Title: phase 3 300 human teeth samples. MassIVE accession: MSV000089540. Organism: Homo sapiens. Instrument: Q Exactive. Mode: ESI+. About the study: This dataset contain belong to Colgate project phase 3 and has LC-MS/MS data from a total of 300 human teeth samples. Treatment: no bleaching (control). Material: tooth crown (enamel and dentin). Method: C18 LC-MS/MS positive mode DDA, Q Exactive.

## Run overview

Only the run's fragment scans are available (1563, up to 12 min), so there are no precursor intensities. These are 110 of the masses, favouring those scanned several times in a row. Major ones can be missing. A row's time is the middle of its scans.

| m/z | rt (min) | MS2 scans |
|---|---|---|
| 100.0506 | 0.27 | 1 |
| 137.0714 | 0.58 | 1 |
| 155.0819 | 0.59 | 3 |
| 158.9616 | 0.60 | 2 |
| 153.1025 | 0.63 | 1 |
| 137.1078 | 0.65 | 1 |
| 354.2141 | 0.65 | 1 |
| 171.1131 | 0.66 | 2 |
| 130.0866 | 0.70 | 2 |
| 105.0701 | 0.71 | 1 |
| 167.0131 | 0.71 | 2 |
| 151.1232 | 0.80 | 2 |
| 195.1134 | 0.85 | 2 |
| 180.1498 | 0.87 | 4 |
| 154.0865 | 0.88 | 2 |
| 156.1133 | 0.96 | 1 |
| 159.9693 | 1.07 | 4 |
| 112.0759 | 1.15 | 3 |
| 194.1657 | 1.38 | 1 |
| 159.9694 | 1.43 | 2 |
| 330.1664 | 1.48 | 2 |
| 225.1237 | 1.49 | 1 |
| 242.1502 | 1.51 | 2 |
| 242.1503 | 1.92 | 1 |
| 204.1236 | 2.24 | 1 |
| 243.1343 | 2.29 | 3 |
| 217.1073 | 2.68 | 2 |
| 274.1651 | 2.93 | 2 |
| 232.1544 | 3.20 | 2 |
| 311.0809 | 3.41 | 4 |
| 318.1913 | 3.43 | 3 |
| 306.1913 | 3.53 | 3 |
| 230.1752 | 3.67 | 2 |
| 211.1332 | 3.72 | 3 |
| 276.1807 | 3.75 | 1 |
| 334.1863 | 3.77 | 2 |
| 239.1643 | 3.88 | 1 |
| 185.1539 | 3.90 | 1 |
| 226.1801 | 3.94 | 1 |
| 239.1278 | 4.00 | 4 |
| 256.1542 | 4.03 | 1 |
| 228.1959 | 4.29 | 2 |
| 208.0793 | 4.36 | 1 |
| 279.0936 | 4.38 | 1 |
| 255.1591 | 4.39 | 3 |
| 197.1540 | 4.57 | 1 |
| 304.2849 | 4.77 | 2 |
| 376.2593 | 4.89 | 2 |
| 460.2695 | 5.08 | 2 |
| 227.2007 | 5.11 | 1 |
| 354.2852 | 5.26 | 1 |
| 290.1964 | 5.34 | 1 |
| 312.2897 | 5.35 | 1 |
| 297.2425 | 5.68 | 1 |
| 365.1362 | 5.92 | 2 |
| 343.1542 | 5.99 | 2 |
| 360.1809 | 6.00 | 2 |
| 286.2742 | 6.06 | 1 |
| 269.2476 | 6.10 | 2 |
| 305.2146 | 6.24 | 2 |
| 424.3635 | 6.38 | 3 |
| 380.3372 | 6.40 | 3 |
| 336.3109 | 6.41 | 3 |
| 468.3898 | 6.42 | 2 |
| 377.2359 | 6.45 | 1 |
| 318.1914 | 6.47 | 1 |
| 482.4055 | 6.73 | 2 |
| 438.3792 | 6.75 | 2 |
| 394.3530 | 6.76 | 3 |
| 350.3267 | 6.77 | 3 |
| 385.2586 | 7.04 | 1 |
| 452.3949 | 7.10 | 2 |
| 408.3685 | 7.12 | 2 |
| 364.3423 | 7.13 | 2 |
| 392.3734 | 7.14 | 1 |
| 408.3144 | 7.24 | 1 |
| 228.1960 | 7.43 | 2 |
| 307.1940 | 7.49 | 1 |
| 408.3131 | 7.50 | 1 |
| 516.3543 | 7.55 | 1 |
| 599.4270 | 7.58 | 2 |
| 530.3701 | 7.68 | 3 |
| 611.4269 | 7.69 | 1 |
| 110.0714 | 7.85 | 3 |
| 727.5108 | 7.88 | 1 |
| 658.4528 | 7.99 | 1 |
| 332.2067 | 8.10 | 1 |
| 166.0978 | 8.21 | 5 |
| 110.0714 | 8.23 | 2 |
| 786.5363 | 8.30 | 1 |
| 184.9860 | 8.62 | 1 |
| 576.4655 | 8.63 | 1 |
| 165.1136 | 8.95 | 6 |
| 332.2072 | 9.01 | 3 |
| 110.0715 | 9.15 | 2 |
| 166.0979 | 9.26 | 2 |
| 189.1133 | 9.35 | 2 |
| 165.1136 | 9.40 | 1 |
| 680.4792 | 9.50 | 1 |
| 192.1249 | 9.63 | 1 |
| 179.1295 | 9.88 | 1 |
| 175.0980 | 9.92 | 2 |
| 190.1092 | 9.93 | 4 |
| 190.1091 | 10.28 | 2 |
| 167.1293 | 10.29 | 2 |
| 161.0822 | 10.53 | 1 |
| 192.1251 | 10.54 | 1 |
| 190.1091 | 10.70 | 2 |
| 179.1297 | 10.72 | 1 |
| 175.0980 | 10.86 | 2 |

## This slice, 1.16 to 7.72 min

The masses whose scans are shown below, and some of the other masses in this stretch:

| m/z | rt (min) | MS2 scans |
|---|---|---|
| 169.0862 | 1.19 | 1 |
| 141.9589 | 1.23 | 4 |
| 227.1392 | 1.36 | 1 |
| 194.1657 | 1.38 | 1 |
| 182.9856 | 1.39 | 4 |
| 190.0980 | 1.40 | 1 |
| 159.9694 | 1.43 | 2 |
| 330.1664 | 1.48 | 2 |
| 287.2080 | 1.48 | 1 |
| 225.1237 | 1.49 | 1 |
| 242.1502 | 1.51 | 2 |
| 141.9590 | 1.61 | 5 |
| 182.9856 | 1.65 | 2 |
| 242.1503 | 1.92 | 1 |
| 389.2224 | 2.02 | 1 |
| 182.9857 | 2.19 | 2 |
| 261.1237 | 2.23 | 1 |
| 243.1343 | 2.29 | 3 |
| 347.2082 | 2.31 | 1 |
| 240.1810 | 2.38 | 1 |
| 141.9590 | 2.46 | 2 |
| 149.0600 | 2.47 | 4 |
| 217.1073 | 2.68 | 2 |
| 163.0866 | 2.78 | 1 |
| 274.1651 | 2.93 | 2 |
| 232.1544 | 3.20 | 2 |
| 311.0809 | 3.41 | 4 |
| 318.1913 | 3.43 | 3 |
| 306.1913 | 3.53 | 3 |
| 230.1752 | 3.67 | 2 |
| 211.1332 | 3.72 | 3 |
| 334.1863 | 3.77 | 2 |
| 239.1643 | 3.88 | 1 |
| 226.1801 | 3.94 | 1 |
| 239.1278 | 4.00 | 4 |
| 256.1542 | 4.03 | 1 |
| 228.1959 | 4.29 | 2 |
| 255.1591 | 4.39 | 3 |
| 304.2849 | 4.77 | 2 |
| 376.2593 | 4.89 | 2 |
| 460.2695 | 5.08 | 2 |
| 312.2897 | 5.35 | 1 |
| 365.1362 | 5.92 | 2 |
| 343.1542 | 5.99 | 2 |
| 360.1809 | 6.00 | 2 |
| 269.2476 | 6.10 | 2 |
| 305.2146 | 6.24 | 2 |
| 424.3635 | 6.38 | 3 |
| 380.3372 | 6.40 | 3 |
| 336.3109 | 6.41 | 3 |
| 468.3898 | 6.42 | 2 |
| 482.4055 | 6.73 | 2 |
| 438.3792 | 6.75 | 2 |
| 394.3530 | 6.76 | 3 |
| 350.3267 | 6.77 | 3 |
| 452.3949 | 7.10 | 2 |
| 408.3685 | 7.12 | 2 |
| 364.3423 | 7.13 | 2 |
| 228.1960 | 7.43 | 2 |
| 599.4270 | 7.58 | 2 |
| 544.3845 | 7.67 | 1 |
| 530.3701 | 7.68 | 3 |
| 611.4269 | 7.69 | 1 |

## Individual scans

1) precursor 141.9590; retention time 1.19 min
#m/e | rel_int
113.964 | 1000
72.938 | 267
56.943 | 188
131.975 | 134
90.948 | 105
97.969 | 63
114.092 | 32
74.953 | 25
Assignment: Likely inorganic or metal-containing ion.

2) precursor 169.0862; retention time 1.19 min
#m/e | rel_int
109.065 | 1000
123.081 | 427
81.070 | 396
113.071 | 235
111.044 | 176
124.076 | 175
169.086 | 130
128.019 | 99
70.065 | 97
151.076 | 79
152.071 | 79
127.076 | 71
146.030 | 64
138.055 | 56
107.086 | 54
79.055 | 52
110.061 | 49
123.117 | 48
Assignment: Ion C9H13O3+, likely [M+H]+ of C9H12O3; structure open.
Ranked candidates for C9H12O3 [M+H]+: 3-methyl-2-(3-oxobutyl)-2H-furan-5-one, CC(=O)CCC1OC(=O)C=C1C 8% | CC(=O)CCC1=C(C)COC1=O (in silico) 3% | none of these 89%
Peak formulas, by exact mass: 79.055: C6H7+ (loss of C3H6O3) | 81.070: C6H9+ (loss of C3H4O3) | 107.086: C8H11+ (loss of CH2O3) | 109.065: C7H9O+ (loss of C2H4O2) | 111.044: C6H7O2+ (loss of C3H6O) | 123.081: C8H11O+ (loss of CH2O2) | 127.076: C7H11O2+ (loss of C2H2O) | 151.076: C9H11O2+ (loss of H2O) | 169.086: C9H13O3+ (precursor)

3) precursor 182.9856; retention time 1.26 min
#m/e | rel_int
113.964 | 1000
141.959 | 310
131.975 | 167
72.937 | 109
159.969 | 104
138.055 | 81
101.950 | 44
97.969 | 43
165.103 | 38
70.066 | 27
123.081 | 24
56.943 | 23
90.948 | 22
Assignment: Likely inorganic or metal-containing ion.

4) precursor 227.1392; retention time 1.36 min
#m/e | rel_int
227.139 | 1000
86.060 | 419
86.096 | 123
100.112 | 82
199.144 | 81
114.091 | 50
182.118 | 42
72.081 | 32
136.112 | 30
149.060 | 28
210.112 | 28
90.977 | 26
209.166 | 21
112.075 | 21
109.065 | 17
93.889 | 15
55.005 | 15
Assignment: Tentatively cyclo(L-Leu-L-4-Hyp), CC(C)CC1NC(=O)C2CC(O)CN2C1=O or a related isomer (C11H18N2O3, [M+H]+). Class: Carboxylic acids and derivatives.
Peak formulas, by exact mass: 72.081: C4H10N+ (loss of C7H9NO3) | 86.060: C4H8NO+ (loss of C7H11NO2) | 86.096: C5H12N+ (loss of C6H7NO3) | 100.112: C6H14N+ (loss of C5H5NO3) | 109.065: C7H9O+ (loss of C4H10N2O2) | 112.075: C6H10NO+ (loss of C5H9NO2) | 114.091: C6H12NO+ (loss of C5H7NO2) | 136.112: C9H14N+ (loss of C2H5NO3) | 149.060: C9H9O2+ | 182.118: C10H16NO2+ (loss of CH3NO) | 199.144: C10H19N2O2+ (loss of CO) | 210.112: C11H16NO3+ (loss of NH3) | 227.139: C11H19N2O3+ (precursor)

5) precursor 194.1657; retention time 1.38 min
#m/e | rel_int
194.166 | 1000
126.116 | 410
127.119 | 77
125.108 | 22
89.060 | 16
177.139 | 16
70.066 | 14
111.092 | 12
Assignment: Tentative composition C11H20N3+. This ion alone may not settle the call.
Peak formulas, by exact mass: 125.108: C7H13N2+ (loss of C4H7N) | 194.166: C11H20N3+ (precursor)

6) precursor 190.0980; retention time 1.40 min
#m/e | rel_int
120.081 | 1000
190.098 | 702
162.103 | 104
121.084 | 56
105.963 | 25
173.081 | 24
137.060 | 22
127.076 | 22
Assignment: Composition C10H12N3O+; not identified further. A better scan would help confirm this.
Peak formulas, by exact mass: 120.081: C8H10N+ (loss of C2H2N2O) | 162.103: C9H12N3+ (loss of CO) | 190.098: C10H12N3O+ (precursor)

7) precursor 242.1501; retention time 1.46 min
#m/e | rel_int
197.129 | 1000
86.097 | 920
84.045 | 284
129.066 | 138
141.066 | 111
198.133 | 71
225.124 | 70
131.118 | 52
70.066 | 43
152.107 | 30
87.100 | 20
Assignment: Tentatively CC(C)CC1NC(=O)C(CCC(N)=O)NC1=O or a related isomer (C11H19N3O3, [M+H]+). Class: Carboxylic acids and derivatives.
Peak formulas, by exact mass: 70.066: C4H8N+ (loss of C7H12N2O3) | 84.045: C4H6NO+ (loss of C7H14N2O2) | 86.097: C5H12N+ (loss of C6H8N2O3) | 129.066: C5H9N2O2+ (loss of C6H11NO) | 131.118: C6H15N2O+ (loss of C5H5NO2) | 141.066: C6H9N2O2+ (loss of C5H11NO) | 197.129: C10H17N2O2+ (loss of CH3NO) | 225.124: C11H17N2O3+ (loss of NH3)

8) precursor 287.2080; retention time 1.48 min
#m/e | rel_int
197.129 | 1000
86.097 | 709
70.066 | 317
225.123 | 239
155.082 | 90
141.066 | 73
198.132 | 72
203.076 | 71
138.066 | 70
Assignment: Formula candidates: C13H27N4O3+, score 0.71. Top candidate: [M+H]+ of C13H26N4O3. Under C13H27N4O3+: peaks explained: 197.129 C10H17N2O2+, 155.082 C7H11N2O2+, 141.066 C6H9N2O2+, 138.066 C6H8N3O+, 86.097 C5H12N+, 70.066 C4H8N+.

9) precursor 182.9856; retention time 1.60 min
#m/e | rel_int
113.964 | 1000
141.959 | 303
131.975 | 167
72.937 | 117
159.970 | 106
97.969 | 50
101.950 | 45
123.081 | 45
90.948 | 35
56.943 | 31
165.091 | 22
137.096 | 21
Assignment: Likely inorganic or metal-containing ion.

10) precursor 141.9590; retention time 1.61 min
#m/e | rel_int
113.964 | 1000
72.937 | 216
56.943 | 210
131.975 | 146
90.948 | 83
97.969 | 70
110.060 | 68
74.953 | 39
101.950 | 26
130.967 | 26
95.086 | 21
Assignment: Likely inorganic or metal-containing ion.

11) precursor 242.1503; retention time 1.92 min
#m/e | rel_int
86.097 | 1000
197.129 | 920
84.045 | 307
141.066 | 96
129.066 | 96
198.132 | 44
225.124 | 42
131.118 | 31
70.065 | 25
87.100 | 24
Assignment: Tentatively CC(C)CC1NC(=O)C(CCC(N)=O)NC1=O or a related isomer (C11H19N3O3, [M+H]+). Class: Carboxylic acids and derivatives.
Peak formulas, by exact mass: 84.045: C4H6NO+ (loss of C7H14N2O2) | 86.097: C5H12N+ (loss of C6H8N2O3) | 129.066: C5H9N2O2+ (loss of C6H11NO) | 141.066: C6H9N2O2+ (loss of C5H11NO) | 197.129: C10H17N2O2+ (loss of CH3NO) | 225.124: C11H17N2O3+ (loss of NH3)

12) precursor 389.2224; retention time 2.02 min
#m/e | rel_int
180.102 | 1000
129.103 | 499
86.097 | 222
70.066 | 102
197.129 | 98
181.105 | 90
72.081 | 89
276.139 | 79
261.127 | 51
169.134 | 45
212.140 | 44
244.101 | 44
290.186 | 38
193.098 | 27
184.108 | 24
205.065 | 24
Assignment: Fragments with one fitting formula: 129.103 C6H13N2O+, 86.097 C5H12N+, 72.081 C4H10N+, 70.066 C4H8N+. Commonly read as 86.097 (leucine or isoleucine immonium), though other structures fit. Formula candidates: C17H33N4O4S+, score 0.26.

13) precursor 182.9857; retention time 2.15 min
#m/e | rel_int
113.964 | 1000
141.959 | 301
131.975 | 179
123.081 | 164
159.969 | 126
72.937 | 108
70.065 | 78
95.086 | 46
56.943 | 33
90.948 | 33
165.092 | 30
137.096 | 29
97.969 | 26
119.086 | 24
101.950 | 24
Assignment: Likely inorganic or metal-containing ion.

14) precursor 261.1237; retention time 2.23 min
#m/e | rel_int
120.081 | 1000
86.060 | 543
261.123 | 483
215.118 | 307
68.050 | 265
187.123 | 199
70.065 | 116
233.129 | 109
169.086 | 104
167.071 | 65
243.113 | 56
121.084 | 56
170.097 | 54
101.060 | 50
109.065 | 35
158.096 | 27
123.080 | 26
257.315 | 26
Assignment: Likely cyclo(-L-Phe-D-6-Hyp), O=C1C(Cc2ccccc2)N=C(O)C2(O)CCCN12 or a close isomer (C14H16N2O3, [M+H]+). Class: Carboxylic acids and derivatives.
Ranked candidates for C14H16N2O3 [M+H]+: cyclo(-L-Phe-D-6-Hyp), O=C1C(Cc2ccccc2)N=C(O)C2(O)CCCN12 15% | cyclo(Phe-4-Hyp), O=C1C(Cc2ccccc2)N=C(O)C2CC(O)CN12 15% | 3S-hydroxylcyclo(S-Pro-S-Phe), O=C1NC(Cc2ccccc2)C(=O)N2C(O)CCC12 8% | none of these 62%
Peak formulas, by exact mass: 68.050: C4H6N+ (loss of C10H11NO3) | 70.065: C4H8N+ (loss of C10H9NO3) | 86.060: C4H8NO+ (loss of C10H9NO2) | 101.060: C5H9O2+ (loss of C9H8N2O) | 120.081: C8H10N+ (loss of C6H7NO3) | 167.071: C9H11O3+ (loss of C5H6N2) | 169.086: C9H13O3+ (loss of C5H4N2) | 170.097: C12H12N+ (loss of C2H5NO3) | 187.123: C12H15N2+ (loss of C2H2O3) | 215.118: C13H15N2O+ (loss of CH2O2) | 233.129: C13H17N2O2+ (loss of CO) | 243.113: C14H15N2O2+ (loss of H2O) | 261.123: C14H17N2O3+ (precursor)

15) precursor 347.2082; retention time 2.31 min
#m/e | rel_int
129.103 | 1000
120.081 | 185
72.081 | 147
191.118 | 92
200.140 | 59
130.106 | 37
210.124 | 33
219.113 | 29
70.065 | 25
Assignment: Formula candidates: C18H27N4O3+, score 0.71. Top candidate: [M+H]+ of C18H26N4O3. Under C18H27N4O3+: fragments: 200.140 C9H18N3O2+, 191.118 C11H15N2O+, 129.103 C6H13N2O+, 120.081 C8H10N+, 72.081 C4H10N+.

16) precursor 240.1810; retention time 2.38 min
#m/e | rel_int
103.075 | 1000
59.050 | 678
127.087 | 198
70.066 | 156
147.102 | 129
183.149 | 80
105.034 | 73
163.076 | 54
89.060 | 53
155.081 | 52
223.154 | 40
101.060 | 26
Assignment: Likely Tetraglyme, COCCOCCOCCOCCOC (C10H22O5, [M+NH4]+). Class: Organooxygen compounds.
Ranked candidates for C10H22O5 [M+NH4]+: Tetraglyme, COCCOCCOCCOCCOC 83% | none of these 17%
Peak formulas, by exact mass: 59.050: C3H7O+ | 89.060: C4H9O2+ | 103.075: C5H11O2+ | 147.102: C7H15O3+

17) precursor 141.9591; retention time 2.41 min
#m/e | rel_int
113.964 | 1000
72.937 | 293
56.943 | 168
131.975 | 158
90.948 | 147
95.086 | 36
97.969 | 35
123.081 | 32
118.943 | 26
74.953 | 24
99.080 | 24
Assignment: Likely iron adduct ion: FeC3H4NO2+.

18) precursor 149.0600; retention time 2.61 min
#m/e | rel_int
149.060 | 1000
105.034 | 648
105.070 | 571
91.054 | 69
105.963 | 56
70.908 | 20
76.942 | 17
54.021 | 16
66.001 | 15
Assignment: [M+H]+ of C9H8O2; best candidate, uncertain: Vinyl benzoate, C=COC(=O)c1ccccc1.
Ranked candidates for C9H8O2 [M+H]+: Vinyl benzoate, C=COC(=O)c1ccccc1 67% | Cinnamic acid, O=C(O)C=Cc1ccccc1 4% | none of these 29%
Peak formulas, by exact mass: 91.054: C7H7+ (loss of C2H2O2) | 105.034: C7H5O+ (loss of C2H4O) | 105.070: C8H9+ (loss of CO2) | 149.060: C9H9O2+ (precursor)

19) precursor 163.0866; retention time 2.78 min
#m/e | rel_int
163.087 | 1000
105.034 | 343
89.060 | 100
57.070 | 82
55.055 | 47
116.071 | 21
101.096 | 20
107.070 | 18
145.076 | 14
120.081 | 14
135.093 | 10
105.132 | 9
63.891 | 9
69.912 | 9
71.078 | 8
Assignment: Ion C9H11N2O+, likely [M+H]+ of C9H10N2O; structure open.
Peak formulas, by exact mass: 55.055: C4H7+ (loss of C5H4N2O) | 105.034: C7H5O+ (loss of C2H6N2) | 120.081: C8H10N+ (loss of HNCO) | 145.076: C9H9N2+ (loss of H2O) | 163.087: C9H11N2O+ (precursor)

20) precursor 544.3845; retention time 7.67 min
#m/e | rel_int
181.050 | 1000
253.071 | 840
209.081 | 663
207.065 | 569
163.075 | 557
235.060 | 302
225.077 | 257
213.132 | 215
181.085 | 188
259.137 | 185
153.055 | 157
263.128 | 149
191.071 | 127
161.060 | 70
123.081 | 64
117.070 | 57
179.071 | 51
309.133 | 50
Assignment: Fragments with one fitting formula: 153.055 C8H9O3+, 123.081 C8H11O+, 117.070 C9H9+.

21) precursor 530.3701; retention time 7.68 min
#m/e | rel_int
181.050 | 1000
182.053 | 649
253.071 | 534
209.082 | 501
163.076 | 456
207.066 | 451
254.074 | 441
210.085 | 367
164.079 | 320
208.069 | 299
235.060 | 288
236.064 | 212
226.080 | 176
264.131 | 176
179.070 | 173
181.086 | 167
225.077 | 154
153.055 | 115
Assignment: Tentative composition C28H52NO8+. A better scan would help confirm this.

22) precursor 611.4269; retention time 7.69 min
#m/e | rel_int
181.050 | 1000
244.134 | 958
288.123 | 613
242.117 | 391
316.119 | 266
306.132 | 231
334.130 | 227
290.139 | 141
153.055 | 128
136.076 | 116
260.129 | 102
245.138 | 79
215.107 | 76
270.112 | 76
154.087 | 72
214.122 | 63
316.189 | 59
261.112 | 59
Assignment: Fragments with one fitting formula: 154.087 C8H12NO2+, 153.055 C8H9O3+, 136.076 C8H10NO+.

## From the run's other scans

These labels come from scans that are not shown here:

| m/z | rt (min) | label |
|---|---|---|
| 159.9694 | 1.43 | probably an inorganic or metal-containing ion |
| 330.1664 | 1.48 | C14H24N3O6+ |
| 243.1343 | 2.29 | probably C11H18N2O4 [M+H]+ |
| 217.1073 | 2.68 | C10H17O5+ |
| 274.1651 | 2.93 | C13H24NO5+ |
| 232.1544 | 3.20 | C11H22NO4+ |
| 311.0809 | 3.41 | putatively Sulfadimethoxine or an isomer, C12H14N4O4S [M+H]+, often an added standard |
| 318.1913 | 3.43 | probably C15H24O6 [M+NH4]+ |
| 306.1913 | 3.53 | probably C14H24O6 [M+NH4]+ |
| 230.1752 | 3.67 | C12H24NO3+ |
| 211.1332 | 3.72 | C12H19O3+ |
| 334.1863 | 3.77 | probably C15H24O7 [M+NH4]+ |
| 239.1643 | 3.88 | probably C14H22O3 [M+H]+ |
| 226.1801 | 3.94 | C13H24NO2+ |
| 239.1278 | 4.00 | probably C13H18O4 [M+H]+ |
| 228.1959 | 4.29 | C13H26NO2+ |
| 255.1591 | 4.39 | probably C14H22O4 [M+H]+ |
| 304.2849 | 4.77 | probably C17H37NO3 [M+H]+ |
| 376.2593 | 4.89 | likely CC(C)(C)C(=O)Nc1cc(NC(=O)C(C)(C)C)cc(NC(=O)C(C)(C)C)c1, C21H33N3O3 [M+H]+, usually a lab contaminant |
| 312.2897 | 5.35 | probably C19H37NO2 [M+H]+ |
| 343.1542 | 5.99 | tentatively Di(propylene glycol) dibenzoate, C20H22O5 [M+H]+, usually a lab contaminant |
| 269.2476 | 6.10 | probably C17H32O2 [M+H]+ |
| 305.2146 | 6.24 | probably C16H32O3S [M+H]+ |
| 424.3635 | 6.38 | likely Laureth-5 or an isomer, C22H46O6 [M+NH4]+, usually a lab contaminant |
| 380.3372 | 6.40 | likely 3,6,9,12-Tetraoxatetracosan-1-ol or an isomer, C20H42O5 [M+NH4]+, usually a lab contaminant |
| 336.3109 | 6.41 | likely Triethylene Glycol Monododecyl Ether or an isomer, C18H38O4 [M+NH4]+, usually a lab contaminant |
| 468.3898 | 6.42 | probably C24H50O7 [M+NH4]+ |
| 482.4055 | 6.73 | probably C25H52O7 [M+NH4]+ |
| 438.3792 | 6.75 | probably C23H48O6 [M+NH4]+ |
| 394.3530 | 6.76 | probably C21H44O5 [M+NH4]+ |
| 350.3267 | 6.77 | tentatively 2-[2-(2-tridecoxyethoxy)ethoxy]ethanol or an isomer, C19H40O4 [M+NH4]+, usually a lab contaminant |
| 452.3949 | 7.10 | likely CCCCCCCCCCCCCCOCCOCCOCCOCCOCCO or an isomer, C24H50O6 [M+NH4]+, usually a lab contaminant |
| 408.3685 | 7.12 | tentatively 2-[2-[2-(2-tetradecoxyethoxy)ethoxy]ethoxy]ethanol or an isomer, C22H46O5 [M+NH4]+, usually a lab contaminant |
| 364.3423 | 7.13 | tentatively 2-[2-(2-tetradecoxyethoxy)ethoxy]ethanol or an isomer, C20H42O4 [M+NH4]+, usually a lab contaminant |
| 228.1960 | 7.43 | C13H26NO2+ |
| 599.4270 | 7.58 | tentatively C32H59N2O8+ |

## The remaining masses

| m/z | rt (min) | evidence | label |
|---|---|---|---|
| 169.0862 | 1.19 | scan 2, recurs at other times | probably C9H12O3 [M+H]+ (perhaps background, or a peak's tail) |
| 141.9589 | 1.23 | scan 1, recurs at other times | probably an inorganic or metal-containing ion (perhaps background, or a peak's tail) |
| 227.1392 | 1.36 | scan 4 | tentatively cyclo(L-Leu-L-4-Hyp) or an isomer, C11H18N2O3 [M+H]+ |
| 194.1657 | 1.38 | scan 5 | tentatively C11H20N3+ |
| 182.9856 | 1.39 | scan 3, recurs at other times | probably an inorganic or metal-containing ion (perhaps background, or a peak's tail) |
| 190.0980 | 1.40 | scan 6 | probably C10H12N3O+ |
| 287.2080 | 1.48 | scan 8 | no label |
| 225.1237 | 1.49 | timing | probably [M+H-NH3]+ of the molecule that gives 242.1502 (tentatively CC(C)CC1NC(=O)C(CCC(N)=O)NC1=O or an isomer) |
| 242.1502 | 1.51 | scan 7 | tentatively CC(C)CC1NC(=O)C(CCC(N)=O)NC1=O or an isomer, C11H19N3O3 [M+H]+ |
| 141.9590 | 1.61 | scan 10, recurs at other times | probably an inorganic or metal-containing ion (perhaps background, or a peak's tail) |
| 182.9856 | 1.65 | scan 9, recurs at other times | probably an inorganic or metal-containing ion (perhaps background, or a peak's tail) |
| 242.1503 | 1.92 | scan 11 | tentatively CC(C)CC1NC(=O)C(CCC(N)=O)NC1=O or an isomer, C11H19N3O3 [M+H]+ |
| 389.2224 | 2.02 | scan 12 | no label |
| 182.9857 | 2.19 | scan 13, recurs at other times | probably an inorganic or metal-containing ion (perhaps background, or a peak's tail) |
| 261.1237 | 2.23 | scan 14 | likely cyclo(-L-Phe-D-6-Hyp) or an isomer, C14H16N2O3 [M+H]+ |
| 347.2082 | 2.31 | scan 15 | no label |
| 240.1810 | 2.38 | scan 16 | likely Tetraglyme, C10H22O5 [M+NH4]+, usually a lab contaminant |
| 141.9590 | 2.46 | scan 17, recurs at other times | probably an iron adduct ion (perhaps background, or a peak's tail) |
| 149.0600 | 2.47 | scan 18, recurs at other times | tentatively Vinyl benzoate, C9H8O2 [M+H]+ (perhaps background, or a peak's tail) |
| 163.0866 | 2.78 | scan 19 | probably C9H10N2O [M+H]+ |
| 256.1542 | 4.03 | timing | probably [M+NH4]+ of the molecule that gives 239.1278 (C13H18O4) |
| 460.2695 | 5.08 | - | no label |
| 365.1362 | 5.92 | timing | probably [M+Na]+ of the molecule that gives 343.1542 (tentatively Di(propylene glycol) dibenzoate), usually a lab contaminant |
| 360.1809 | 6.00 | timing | probably [M+NH4]+ of the molecule that gives 343.1542 (tentatively Di(propylene glycol) dibenzoate), usually a lab contaminant |
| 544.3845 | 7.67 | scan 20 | no label |
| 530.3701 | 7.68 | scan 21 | tentatively C28H52NO8+ |
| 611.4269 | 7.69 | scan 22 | no label |

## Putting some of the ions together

- At 1.51 min, 2 masses probably come from one molecule, tentatively CC(C)CC1NC(=O)C(CCC(N)=O)NC1=O or an isomer (C11H19N3O3): 242.1502 [M+H]+ and 225.1237 [M+H-NH3]+.
- At 4.00 min, 2 masses probably come from one molecule, C13H18O4: 239.1278 [M+H]+ and 256.1542 [M+NH4]+.
- At 5.99 min, 3 masses probably come from one molecule, tentatively Di(propylene glycol) dibenzoate (C20H22O5), usually a lab contaminant: 343.1542 [M+H]+, 365.1362 [M+Na]+ and 360.1809 [M+NH4]+.